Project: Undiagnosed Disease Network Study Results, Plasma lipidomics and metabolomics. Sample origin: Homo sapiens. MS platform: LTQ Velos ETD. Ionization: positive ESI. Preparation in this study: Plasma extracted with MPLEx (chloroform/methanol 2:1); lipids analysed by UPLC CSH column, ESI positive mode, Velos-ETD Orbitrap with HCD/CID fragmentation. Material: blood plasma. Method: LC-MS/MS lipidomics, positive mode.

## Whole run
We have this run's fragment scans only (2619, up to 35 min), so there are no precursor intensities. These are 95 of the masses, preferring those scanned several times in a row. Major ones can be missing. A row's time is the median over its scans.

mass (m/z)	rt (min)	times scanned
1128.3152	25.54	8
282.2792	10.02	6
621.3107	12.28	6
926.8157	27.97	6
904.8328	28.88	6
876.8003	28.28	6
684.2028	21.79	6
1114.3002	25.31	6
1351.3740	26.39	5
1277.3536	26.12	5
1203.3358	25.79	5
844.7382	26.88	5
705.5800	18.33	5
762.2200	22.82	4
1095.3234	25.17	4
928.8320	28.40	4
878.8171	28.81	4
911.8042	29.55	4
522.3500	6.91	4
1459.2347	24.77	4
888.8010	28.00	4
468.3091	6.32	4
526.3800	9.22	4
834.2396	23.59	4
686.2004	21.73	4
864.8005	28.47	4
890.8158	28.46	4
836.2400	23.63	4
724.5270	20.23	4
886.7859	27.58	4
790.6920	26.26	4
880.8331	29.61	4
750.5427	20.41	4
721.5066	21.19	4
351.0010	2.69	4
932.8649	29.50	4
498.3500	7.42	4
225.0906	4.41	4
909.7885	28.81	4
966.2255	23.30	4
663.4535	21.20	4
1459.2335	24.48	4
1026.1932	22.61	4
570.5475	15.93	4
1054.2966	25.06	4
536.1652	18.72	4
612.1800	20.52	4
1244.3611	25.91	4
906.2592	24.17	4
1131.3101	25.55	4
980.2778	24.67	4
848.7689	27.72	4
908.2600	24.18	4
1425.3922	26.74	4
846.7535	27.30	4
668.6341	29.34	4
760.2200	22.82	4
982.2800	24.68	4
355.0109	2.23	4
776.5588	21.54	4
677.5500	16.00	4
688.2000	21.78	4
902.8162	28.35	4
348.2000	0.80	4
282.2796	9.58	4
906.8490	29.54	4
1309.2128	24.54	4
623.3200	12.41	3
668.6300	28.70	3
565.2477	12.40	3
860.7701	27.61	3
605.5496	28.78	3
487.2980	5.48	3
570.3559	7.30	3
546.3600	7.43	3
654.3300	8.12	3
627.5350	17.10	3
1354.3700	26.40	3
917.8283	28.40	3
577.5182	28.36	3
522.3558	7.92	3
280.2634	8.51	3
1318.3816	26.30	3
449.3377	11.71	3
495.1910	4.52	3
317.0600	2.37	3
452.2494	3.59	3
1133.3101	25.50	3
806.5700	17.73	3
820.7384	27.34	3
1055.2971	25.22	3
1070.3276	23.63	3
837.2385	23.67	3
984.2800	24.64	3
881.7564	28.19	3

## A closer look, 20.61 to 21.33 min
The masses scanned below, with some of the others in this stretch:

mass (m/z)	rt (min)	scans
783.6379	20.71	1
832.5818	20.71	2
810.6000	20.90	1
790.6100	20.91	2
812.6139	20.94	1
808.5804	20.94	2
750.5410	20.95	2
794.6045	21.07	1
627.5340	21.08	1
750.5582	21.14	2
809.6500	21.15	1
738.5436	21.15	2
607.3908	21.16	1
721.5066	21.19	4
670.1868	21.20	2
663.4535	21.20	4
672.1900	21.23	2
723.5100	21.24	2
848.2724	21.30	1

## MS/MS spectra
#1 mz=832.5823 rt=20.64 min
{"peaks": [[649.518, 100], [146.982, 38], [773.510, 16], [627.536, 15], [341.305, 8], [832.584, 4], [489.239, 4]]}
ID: Losses from the precursor: C3H9N to 773.510. Assigned product ions: 773.510 C43H75NaO8P+, 341.305 C21H41O3+, 146.982 C2H5NaO4P+. Tentatively the lipid PC 38:4 (C46H84NO8P, [M+Na]+).

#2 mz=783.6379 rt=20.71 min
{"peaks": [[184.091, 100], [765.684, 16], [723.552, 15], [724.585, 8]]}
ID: Ion formula C45H88N2O6P+; adduct and structure open. A better scan would help confirm this. Some main peaks are unassigned, so the spectrum may be mixed.

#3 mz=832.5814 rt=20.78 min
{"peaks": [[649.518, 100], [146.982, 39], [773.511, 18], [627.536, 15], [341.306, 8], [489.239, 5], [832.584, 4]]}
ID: Losses from the precursor: C3H9N to 773.511. Assigned ions: 773.511 C43H75NaO8P+, 627.536 C41H71O4+, 341.306 C21H41O3+, 146.982 C2H5NaO4P+. Tentatively the lipid PC 38:4 (C46H84NO8P, [M+Na]+).

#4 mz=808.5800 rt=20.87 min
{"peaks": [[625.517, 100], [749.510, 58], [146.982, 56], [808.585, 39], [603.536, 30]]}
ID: Losses from the precursor: C3H9N to 749.510. Ion formula probably C44H84NNaO8P+.

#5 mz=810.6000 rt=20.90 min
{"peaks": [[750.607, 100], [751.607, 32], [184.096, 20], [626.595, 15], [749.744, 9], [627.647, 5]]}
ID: Ion formula C46H85NO8P+; adduct and structure open. A better scan would help confirm this.

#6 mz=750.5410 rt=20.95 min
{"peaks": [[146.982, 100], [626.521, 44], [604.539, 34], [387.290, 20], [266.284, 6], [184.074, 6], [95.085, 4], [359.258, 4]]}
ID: Ion formula C43H77NO7P+; adduct and structure open. Some main peaks are unassigned, so the spectrum may be mixed.

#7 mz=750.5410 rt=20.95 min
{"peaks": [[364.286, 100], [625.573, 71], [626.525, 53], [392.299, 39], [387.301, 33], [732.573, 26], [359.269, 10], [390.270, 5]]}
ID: Tentatively the lipid PE 38:4 (C43H78NO8P, [M+H-H2O]+).

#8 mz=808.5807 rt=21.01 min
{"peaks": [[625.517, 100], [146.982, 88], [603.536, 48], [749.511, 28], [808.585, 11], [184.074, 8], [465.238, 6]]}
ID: Losses from the precursor: C3H9N to 749.511. Likely formula C44H84NO8P ([M+Na]+, ion C44H84NNaO8P+). Class: Glycerophospholipids.

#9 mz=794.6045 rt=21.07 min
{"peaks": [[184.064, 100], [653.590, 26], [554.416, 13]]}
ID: Ion formula probably C46H85NO7P+. A better scan would help confirm this.

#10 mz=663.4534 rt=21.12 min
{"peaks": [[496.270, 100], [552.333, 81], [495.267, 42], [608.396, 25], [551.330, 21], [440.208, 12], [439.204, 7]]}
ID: Fragment formulas: 551.330 C34H48O4P+, 495.267 C30H40O4P+, 439.204 C26H32O4P+. Likely Tris(2,4-di-tert-butylphenyl)phosphate, CC(C)(C)c1ccc(OP(=O)(Oc2ccc(C(C)(C)C)cc2C(C)(C)C)Oc2ccc(C(C)(C)C)cc2C(C)(C)C)c(C(C)(C)C)c1 (C42H63O4P, [M+H]+).

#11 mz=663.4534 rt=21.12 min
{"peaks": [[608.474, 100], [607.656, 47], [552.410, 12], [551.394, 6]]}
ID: Ion formula C42H64O4P+; adduct and structure open. A better scan would help confirm this. Some main peaks are unassigned, so the spectrum may be mixed.

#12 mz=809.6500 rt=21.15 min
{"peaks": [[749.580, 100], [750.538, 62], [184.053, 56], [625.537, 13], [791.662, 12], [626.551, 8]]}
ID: Ion formula probably C47H90N2O6P+. A better scan would help confirm this.

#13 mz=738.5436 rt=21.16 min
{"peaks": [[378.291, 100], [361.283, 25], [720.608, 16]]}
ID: Ion formula probably C42H77NO7P+. A better scan would help confirm this.

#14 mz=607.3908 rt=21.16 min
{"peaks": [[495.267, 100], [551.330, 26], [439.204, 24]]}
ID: Losses from the precursor: C4H8 to 551.330. Fragments: 551.330 C34H48O4P+, 495.267 C30H40O4P+, 439.204 C26H32O4P+. Likely formula C38H55O4P ([M+H]+, ion C38H56O4P+).
Chance of each structure for C38H55O4P [M+H]+: CC(C)(C)c1ccc(OP(=O)(Oc2ccc(C(C)(C)C)cc2C(C)(C)C)Oc2ccc(C(C)(C)C)cc2C(C)(C)C)cc1 (in silico) (16%); (2-tert-butylphenyl) bis(2,4-ditert-butylphenyl) phosphate, CC(C)(C)c1ccc(OP(=O)(Oc2ccccc2C(C)(C)C)Oc2ccc(C(C)(C)C)cc2C(C)(C)C)c(C(C)(C)C)c1 (4%); other (80%)

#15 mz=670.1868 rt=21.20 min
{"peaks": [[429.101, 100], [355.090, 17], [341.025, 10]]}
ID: Likely siloxane background ion. A better scan would help confirm this.

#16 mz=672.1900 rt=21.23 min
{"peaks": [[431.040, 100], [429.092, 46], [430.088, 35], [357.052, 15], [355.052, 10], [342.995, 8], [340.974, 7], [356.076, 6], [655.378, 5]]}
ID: Likely siloxane background ion. A better scan would help confirm this.

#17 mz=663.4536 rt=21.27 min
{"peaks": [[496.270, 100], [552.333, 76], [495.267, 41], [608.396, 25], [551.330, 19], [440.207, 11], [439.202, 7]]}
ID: Assigned ions: 551.330 C34H48O4P+, 495.267 C30H40O4P+, 439.202 C26H32O4P+. Likely Tris(2,4-di-tert-butylphenyl)phosphate, CC(C)(C)c1ccc(OP(=O)(Oc2ccc(C(C)(C)C)cc2C(C)(C)C)Oc2ccc(C(C)(C)C)cc2C(C)(C)C)c(C(C)(C)C)c1 (C42H63O4P, [M+H]+).

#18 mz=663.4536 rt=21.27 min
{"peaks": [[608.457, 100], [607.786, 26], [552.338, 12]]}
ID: Ion formula C42H64O4P+; adduct and structure open. A better scan would help confirm this. Some main peaks are unassigned, so the spectrum may be mixed.

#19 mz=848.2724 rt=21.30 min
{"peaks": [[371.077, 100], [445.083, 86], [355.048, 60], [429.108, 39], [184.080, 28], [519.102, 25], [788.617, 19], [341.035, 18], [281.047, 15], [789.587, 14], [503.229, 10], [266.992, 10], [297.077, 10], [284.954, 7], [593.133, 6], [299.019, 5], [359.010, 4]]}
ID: Likely siloxane background ion. A better scan would help confirm this.

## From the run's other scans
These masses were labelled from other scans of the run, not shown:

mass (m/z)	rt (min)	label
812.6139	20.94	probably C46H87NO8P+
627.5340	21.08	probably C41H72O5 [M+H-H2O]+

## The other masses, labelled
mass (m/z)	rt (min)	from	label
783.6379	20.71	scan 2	probably C45H88N2O6P+ (the spectrum may be mixed)
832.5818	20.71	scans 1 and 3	tentatively PC 38:4, C46H84NO8P [M+Na]+
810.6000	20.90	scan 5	probably C46H85NO8P+
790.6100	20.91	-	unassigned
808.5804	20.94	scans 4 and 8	probably C44H84NO8P [M+Na]+
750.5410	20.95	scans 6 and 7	tentatively PE 38:4, C43H78NO8P [M+H-H2O]+
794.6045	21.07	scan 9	tentatively C46H85NO7P+
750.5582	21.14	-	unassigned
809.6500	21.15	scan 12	tentatively C47H90N2O6P+
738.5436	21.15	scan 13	tentatively C42H77NO7P+
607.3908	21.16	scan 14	probably C38H55O4P [M+H]+
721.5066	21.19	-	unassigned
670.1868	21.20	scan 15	probably a siloxane background ion
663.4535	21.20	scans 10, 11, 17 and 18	likely Tris(2,4-di-tert-butylphenyl)phosphate, C42H63O4P [M+H]+, usually a lab contaminant
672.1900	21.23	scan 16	probably a siloxane background ion
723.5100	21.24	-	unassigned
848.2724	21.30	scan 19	probably a siloxane background ion